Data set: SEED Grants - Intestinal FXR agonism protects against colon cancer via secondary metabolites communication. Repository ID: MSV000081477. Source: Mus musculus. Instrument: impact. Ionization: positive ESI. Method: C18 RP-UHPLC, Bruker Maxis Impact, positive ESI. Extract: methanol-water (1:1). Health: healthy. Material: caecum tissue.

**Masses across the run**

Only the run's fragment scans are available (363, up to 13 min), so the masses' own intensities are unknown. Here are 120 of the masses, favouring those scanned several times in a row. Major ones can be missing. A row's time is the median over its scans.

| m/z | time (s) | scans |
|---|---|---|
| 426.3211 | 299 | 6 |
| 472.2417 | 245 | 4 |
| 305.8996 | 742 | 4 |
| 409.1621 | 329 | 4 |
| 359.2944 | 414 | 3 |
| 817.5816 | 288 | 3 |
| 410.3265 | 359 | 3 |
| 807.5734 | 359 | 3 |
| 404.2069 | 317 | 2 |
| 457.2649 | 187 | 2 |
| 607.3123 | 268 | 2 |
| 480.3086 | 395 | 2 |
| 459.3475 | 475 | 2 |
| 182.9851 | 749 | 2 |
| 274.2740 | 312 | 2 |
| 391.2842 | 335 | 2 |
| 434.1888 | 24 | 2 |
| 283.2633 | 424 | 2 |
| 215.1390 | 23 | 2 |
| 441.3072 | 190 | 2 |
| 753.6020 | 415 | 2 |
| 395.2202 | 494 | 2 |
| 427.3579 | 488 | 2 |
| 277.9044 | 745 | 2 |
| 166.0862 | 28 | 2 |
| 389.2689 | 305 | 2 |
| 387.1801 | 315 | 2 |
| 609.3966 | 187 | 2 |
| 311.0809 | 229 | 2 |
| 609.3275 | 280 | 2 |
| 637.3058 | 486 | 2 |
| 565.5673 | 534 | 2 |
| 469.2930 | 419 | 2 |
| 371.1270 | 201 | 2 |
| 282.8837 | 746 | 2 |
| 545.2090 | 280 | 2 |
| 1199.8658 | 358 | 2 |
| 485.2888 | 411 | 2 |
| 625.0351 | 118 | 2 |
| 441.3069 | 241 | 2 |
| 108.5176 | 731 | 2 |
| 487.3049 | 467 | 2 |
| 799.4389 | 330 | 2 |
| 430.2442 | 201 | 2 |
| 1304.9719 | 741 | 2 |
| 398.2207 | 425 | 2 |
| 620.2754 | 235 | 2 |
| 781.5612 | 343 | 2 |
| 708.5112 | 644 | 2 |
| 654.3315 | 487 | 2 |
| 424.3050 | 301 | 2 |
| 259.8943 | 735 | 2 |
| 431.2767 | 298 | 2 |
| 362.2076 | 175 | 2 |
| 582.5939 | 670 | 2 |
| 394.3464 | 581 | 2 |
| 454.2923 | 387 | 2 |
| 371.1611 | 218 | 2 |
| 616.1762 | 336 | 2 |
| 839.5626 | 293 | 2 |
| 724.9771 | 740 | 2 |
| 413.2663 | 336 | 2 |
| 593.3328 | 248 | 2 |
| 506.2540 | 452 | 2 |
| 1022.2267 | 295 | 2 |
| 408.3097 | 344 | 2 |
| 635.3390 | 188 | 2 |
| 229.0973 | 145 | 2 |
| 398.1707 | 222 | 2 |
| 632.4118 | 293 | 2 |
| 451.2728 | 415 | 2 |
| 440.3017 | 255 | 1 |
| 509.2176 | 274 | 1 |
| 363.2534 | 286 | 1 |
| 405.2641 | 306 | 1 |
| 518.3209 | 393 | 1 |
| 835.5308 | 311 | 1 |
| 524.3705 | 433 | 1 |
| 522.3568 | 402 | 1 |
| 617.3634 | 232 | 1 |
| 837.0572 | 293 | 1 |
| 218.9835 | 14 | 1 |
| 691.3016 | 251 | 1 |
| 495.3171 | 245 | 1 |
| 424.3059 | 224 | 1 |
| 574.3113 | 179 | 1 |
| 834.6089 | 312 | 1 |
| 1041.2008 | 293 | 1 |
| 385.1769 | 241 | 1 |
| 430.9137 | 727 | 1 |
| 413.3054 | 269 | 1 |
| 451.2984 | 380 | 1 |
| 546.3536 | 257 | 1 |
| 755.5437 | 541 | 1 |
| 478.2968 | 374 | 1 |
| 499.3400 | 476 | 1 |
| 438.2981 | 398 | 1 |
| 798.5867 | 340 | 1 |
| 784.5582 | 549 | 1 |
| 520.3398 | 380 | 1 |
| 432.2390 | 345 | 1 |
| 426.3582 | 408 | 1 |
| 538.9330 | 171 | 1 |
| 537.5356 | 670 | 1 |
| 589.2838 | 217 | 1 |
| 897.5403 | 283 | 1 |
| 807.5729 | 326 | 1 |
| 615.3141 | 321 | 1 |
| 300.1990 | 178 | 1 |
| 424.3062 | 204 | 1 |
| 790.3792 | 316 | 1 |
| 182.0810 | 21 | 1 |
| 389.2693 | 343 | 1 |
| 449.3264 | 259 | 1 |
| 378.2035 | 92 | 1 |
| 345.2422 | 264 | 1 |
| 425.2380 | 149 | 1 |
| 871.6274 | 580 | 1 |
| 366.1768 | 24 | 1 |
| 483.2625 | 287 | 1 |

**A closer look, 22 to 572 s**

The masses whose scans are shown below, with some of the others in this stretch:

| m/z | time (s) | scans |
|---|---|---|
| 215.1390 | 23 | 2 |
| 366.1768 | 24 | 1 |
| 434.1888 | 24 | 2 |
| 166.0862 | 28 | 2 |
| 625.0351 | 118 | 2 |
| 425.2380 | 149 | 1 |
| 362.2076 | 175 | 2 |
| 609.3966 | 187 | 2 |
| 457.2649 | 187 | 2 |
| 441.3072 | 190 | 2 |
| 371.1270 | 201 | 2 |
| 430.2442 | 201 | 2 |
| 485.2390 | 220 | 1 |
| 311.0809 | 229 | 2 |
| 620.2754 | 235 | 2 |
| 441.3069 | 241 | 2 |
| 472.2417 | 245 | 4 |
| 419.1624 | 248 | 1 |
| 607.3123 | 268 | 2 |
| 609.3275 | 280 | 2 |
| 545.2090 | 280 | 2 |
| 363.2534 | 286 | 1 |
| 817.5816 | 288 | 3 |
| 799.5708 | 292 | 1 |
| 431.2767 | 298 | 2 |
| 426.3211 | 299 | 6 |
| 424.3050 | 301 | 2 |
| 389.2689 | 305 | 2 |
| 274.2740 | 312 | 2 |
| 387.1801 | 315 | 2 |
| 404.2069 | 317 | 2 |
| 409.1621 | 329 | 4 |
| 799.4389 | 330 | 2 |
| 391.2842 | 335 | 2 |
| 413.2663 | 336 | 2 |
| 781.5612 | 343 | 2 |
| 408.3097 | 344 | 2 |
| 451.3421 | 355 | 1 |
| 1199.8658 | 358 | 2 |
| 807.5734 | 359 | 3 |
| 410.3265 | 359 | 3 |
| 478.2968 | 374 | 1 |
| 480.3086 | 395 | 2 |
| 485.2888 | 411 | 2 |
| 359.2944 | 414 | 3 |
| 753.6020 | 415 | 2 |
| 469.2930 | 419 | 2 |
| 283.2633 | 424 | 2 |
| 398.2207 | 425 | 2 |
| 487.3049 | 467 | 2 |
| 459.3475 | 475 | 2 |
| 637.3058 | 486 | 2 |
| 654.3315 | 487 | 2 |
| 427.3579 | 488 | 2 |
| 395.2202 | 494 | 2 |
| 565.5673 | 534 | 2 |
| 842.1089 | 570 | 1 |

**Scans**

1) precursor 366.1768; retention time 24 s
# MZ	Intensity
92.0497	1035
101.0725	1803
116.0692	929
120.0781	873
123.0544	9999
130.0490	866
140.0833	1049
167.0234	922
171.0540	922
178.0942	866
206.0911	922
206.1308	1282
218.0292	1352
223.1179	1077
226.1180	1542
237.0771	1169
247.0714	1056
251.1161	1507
Best ion formula, uncertain: C16H24N5O5+. Another ion of the same compound would help confirm this.
Peak assignments:
- 92.0497: C6H6N+
- 123.0544: C6H7N2O+
- 130.0490: C5H8NO3+
- 206.1308: C13H18O2+•
- 223.1179: C10H15N4O2+
- 226.1180: C10H16N3O3+
- 237.0771: C13H9N4O+
- 247.0714: C12H11N2O4+
- 251.1161: C14H13N5+•

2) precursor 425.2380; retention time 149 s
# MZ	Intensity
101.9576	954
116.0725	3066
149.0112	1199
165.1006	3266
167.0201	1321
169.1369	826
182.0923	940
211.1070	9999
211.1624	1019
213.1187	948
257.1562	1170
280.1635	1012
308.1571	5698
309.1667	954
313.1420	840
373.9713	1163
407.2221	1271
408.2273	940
Best ion formula, uncertain: C20H33N4O6+. A better scan would help confirm this.

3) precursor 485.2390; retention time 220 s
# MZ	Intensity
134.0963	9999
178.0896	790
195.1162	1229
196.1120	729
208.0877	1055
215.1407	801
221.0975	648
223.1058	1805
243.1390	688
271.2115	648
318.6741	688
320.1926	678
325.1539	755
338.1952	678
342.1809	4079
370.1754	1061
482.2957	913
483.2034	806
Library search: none. No confident formula. Small ions: 134.0963 C9H12N+.

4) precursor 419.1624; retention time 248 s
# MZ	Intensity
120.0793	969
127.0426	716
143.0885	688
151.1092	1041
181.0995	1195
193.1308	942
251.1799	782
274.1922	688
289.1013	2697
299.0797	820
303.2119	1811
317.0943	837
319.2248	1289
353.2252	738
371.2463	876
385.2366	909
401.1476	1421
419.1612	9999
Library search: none. No confident formula.

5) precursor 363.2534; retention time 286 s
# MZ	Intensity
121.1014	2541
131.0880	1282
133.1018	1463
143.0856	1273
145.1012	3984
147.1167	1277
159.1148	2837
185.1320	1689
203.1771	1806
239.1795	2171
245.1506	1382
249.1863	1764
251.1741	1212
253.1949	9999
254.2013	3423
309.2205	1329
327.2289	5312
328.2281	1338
Ion C22H35O4+, likely [M+H]+ of C22H34O4; structure open. A better scan would help confirm this.
Peak assignments:
- 121.1014: C9H13+
- 133.1018: C10H13+
- 143.0856: C11H11+
- 145.1012: C11H13+
- 147.1167: C11H15+
- 185.1320: C14H17+
- 253.1949: C19H25+
- 309.2205: C22H29O+

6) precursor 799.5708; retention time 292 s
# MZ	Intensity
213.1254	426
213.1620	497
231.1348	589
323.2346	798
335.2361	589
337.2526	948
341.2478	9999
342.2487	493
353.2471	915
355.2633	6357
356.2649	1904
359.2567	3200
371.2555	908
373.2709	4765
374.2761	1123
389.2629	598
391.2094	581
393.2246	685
Best ion formula, uncertain: C48H79O9+. Another ion of the same compound would help confirm this.
Peak assignments:
- 335.2361: C24H31O+
- 337.2526: C24H33O+
- 341.2478: C23H33O2+
- 353.2471: C24H33O2+
- 355.2633: C24H35O2+
- 359.2567: C23H35O3+

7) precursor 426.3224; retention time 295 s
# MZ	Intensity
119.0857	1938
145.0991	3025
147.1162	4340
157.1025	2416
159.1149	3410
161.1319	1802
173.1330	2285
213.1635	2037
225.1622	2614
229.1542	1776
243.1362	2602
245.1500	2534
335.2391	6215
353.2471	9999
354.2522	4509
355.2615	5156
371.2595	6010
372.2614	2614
Best ion formula, uncertain: C24H44NO5+. A better scan would help confirm this. Much of the strong signal is not assigned to this ion.

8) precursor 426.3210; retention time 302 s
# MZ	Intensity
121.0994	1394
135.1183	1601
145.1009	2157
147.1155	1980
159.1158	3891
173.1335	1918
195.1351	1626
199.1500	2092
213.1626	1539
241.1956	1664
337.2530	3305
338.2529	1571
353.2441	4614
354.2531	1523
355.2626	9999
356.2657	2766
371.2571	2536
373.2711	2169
[M+NH4]+ of C24H40O5; probably cholic acid, CC(CCC(=O)O)C1CCC2C3C(O)CC4CC(O)CCC4(C)C3CC(O)C12C or a near isomer.

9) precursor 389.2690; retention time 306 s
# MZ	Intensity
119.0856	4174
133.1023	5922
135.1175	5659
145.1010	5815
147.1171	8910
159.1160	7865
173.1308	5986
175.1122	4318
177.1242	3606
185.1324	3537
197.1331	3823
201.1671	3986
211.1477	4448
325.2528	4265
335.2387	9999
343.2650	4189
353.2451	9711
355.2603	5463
Ion formula C24H37O4+; adduct and structure open. May be an in-source fragment.

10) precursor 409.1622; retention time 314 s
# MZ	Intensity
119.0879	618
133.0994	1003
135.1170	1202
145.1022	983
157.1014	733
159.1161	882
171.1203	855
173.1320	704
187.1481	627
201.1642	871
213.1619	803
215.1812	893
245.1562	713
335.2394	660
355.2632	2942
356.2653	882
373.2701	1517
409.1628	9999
Best ion formula, uncertain: C22H26NaO6+. A better scan would help confirm this.

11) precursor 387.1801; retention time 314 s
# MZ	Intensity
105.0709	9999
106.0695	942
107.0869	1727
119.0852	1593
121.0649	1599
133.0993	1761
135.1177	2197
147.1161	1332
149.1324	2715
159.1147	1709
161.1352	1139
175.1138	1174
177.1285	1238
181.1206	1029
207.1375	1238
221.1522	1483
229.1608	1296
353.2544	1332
Best ion formula, uncertain: C22H27O6+.

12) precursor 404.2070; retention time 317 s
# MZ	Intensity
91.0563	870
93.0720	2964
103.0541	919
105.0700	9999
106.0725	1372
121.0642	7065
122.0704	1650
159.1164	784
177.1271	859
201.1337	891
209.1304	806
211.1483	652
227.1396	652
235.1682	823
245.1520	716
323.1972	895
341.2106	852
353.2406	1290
Ion C22H30NO6+, likely [M+NH4]+ of C22H26O6; structure open. A better scan would help confirm this.
Ranked candidates for C22H26O6 [M+NH4]+:
- 0.41 Cc1ccc(C2OC3COC(c4ccc(C)cc4)OC3C(C(O)CO)O2)cc1
- 0.07 Cc1ccc(C2OCC(C(O)C(O)C3COC(c4ccc(C)cc4)O3)O2)cc1
- 0.05 Cc1ccccc1C1OC2COC(c3ccccc3C)OC2C(C(O)CO)O1
- 0.04 Cc1ccc(C2OCC(C3OC(c4ccc(C)cc4)OC3C(O)CO)O2)cc1
- 0.43 not listed
Peak assignments:
- 103.0541: C8H7+
- 105.0700: C8H9+
- 121.0642: C8H9O+
- 159.1164: C12H15+
- 177.1271: C12H17O+
- 211.1483: C16H19+
- 235.1682: C15H23O2+

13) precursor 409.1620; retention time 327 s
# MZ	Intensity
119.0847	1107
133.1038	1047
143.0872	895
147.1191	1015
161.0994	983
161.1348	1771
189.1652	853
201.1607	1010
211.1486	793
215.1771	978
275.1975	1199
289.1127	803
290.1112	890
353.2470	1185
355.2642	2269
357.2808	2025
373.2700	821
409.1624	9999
Best ion formula, uncertain: C22H26NaO6+.

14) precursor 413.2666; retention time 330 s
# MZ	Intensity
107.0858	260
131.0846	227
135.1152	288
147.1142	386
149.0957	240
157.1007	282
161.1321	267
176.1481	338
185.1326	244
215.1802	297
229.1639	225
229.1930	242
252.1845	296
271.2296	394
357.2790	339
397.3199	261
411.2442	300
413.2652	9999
Best ion formula, uncertain: C24H38NaO4+.

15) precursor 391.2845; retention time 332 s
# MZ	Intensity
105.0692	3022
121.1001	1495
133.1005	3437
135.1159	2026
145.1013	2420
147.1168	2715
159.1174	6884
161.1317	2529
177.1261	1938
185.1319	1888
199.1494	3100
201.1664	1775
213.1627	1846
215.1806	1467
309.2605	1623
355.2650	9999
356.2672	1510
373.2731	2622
Ion formula C24H39O4+; adduct and structure open. Likely class: Steroids and steroid derivatives. A better scan would help confirm this.
Peak assignments:
- 105.0692: C8H9+
- 121.1001: C9H13+
- 133.1005: C10H13+
- 135.1159: C10H15+
- 145.1013: C11H13+
- 147.1168: C11H15+
- 159.1174: C12H15+
- 161.1317: C12H17+
- 177.1261: C12H17O+
- 185.1319: C14H17+
- 213.1627: C16H21+
- 373.2731: C24H37O3+

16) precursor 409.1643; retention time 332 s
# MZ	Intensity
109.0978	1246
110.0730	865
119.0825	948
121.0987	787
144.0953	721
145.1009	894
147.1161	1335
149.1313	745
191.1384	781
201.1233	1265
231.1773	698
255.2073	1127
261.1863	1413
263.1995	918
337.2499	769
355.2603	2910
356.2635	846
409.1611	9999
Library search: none. No confident formula. Small ions: 147.1161 C11H15+, 145.1009 C11H13+.

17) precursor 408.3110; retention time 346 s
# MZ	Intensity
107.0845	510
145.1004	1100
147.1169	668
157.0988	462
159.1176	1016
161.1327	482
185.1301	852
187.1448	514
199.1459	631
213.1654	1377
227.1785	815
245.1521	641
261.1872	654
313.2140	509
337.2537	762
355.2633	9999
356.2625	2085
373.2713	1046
Ion C24H42NO4+, likely [M+NH4]+ of C24H38O4; structure open. Likely class: Steroids and steroid derivatives. A better scan would help confirm this.
Ranked candidates for C24H38O4 [M+NH4]+:
- 0.25 3a,7k-chenodeoxy-cholic-acid, CC(CCC(=O)O)C1CCC2C3C(=O)CC4CC(O)CCC4(C)C3CCC12C
- 0.17 7alpha-hydroxy-3-oxo-5beta-cholan-24-oate, CC(CCC(=O)O)C1CCC2C3C(O)CC4CC(=O)CCC4(C)C3CCC12C
- 0.13 12alpha-hydroxy-3-oxo-5beta-cholan-24-oate, CC(CCC(=O)O)C1CCC2C3CCC4CC(=O)CCC4(C)C3CC(O)C12C
- 0.05 CC(CCC(=O)O)C1CCC2C3CC(=O)C4CC(O)CCC4(C)C3CCC12C
- 0.04 12-Ketolithocholic acid, CC(CCC(=O)O)C1CCC2C3CCC4CC(O)CCC4(C)C3CC(=O)C12C
- 0.36 not listed
Peak assignments:
- 107.0845: C8H11+
- 145.1004: C11H13+
- 147.1169: C11H15+
- 161.1327: C12H17+
- 355.2633: C24H35O2+

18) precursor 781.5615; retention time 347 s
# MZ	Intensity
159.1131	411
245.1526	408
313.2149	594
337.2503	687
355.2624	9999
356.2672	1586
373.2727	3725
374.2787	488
Appears at about the same time as scan 17, and together they fit one molecule, C24H38O4, as [M+NH4]+ there and [2M+H]+ here. So this ion is probably C48H77O8+.
Peak assignments:
- 245.1526: C16H21O2+
- 313.2149: C21H29O2+
- 355.2624: C24H35O2+
- 373.2727: C24H37O3+

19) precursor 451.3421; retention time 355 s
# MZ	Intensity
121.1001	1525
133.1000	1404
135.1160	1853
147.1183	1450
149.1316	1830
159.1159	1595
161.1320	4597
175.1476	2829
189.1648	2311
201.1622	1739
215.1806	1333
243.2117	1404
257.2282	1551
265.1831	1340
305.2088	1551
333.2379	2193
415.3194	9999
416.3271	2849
Best ion formula, uncertain: C27H47O5+. Another ion of the same compound would help confirm this.
Peak assignments:
- 121.1001: C9H13+
- 133.1000: C10H13+
- 135.1160: C10H15+
- 149.1316: C11H17+
- 159.1159: C12H15+
- 161.1320: C12H17+
- 175.1476: C13H19+
- 415.3194: C27H43O3+
- 416.3271: C27H44O3+•

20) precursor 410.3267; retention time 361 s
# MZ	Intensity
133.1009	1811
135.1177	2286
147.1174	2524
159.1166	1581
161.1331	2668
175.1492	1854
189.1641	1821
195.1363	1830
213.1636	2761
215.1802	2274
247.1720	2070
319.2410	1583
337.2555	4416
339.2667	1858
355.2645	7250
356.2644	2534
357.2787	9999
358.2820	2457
[M+NH4]+ of C24H40O4; probably Deoxycholic acid, CC(CCC(=O)O)C1CCC2C3CCC4CC(O)CCC4(C)C3CC(O)C12C or a near isomer.

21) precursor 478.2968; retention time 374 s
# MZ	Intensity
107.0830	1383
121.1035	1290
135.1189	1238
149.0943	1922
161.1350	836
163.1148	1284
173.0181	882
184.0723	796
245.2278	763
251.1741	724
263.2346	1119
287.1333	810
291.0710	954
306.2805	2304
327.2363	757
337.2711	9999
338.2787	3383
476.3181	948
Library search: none. No confident formula.

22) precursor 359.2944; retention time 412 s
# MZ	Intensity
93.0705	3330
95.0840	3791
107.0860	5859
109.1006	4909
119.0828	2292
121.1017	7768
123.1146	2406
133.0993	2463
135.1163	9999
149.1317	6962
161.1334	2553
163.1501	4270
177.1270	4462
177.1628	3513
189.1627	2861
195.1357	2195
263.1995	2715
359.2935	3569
Tentatively Lithocholic acid, CC(CCC(=O)O)C1CCC2C3CCC4CC(O)CCC4(C)C3CCC12C (C24H40O3, [M+H-H2O]+). Likely class: Steroids and steroid derivatives.
Ranked candidates for C24H40O3 [M+H-H2O]+:
- 0.58 Lithocholic acid, CC(CCC(=O)O)C1CCC2C3CCC4CC(O)CCC4(C)C3CCC12C
- 0.04 CC(CCC(=O)O)C1CCC2C3CCC4CCCC(O)C4(C)C3CCC12C
- 0.03 7alpha-Hydroxy-5beta-cholan-24-oic Acid, CC(CCC(=O)O)C1CCC2C3C(O)CC4CCCCC4(C)C3CCC12C
- 0.35 not listed
Peak assignments:
- 93.0705: C7H9+
- 107.0860: C8H11+
- 109.1006: C8H13+
- 121.1017: C9H13+
- 135.1163: C10H15+
- 149.1317: C11H17+
- 177.1270: C12H17O+
- 177.1628: C13H21+
- 189.1627: C14H21+
- 263.1995: C17H27O2+
- 359.2935: precursor

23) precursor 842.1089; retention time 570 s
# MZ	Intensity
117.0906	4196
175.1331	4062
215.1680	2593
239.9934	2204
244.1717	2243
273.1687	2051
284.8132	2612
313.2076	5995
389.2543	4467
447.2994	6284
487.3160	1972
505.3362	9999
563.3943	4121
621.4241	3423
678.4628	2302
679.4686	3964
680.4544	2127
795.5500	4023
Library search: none. No confident formula. Small ions: 117.0906 C6H13O2+.

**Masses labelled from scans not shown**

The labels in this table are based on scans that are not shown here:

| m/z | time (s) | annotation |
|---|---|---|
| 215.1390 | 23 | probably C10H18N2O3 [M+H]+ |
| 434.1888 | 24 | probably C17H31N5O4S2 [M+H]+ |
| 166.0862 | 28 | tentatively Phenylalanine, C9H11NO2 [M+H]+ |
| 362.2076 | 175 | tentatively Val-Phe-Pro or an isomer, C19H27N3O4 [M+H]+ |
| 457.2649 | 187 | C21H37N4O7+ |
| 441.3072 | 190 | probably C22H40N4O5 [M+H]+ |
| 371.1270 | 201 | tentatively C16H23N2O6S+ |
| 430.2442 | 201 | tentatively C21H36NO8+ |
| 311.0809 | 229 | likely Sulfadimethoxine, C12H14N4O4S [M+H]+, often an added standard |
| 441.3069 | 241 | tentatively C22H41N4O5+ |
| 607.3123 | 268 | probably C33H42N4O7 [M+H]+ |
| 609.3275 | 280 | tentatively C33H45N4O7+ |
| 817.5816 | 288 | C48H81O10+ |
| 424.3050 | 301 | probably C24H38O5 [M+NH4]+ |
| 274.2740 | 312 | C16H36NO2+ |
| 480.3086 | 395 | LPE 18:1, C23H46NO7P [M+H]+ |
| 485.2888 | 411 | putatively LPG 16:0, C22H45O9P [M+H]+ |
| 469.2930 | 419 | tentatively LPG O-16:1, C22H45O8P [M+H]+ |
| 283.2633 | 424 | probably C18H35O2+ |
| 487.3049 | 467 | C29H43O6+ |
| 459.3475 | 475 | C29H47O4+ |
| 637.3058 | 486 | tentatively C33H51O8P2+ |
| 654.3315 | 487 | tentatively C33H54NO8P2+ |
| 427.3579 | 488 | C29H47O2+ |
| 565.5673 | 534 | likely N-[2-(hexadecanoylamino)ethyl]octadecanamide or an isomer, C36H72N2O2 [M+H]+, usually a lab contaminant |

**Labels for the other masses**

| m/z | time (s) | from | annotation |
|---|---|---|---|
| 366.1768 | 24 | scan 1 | tentatively C16H24N5O5+ |
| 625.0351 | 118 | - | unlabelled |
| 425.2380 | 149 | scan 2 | tentatively C20H33N4O6+ |
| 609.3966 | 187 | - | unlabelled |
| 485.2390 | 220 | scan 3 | unlabelled |
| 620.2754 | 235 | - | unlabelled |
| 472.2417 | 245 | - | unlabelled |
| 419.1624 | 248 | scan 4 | unlabelled |
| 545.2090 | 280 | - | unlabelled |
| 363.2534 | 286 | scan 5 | probably C22H34O4 [M+H]+ |
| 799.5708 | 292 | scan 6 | tentatively C48H79O9+ |
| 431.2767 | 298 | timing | probably [M+Na]+ of the molecule that gives 426.3211 (likely cholic acid or an isomer) |
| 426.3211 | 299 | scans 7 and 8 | likely cholic acid or an isomer, C24H40O5 [M+NH4]+ |
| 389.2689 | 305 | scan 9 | probably C24H37O4+ |
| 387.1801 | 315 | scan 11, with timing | probably [M+H]+ of the molecule that gives 404.2069 (C22H26O6) |
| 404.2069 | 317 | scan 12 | probably C22H26O6 [M+NH4]+ |
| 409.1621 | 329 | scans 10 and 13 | tentatively C22H26NaO6+ |
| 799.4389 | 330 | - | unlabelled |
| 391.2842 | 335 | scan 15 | probably C24H39O4+ |
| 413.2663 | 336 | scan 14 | tentatively C24H38NaO4+ |
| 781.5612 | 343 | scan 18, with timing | probably [2M+H]+ of the molecule that gives 408.3097 (C24H38O4) |
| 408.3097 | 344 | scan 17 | probably C24H38O4 [M+NH4]+ |
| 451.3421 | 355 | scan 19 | tentatively C27H47O5+ |
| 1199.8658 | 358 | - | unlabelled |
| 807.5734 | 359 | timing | probably [2M+Na]+ of the molecule that gives 410.3265 (likely Deoxycholic acid or an isomer) |
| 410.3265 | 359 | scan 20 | likely Deoxycholic acid or an isomer, C24H40O4 [M+NH4]+ |
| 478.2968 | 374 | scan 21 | unlabelled |
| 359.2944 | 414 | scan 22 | tentatively Lithocholic acid, C24H40O3 [M+H-H2O]+ |
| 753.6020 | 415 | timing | probably [2M+H]+ of the molecule that gives 359.2944 (tentatively Lithocholic acid) |
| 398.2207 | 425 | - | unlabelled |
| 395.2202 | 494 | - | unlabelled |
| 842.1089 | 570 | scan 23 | unlabelled |

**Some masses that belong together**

- At 299 s, 2 masses probably come from one molecule, likely cholic acid or an isomer (C24H40O5): 426.3211 [M+NH4]+ and 431.2767 [M+Na]+.
- At 317 s, 2 masses probably come from one molecule, C22H26O6: 404.2069 [M+NH4]+ and 387.1801 [M+H]+.
- At 344 s, 2 masses probably come from one molecule, C24H38O4: 408.3097 [M+NH4]+ and 781.5612 [2M+H]+.
- At 359 s, 2 masses probably come from one molecule, likely Deoxycholic acid or an isomer (C24H40O4): 410.3265 [M+NH4]+ and 807.5734 [2M+Na]+.
- At 414 s, 2 masses probably come from one molecule, tentatively Lithocholic acid (C24H40O3): 359.2944 [M+H-H2O]+ and 753.6020 [2M+H]+.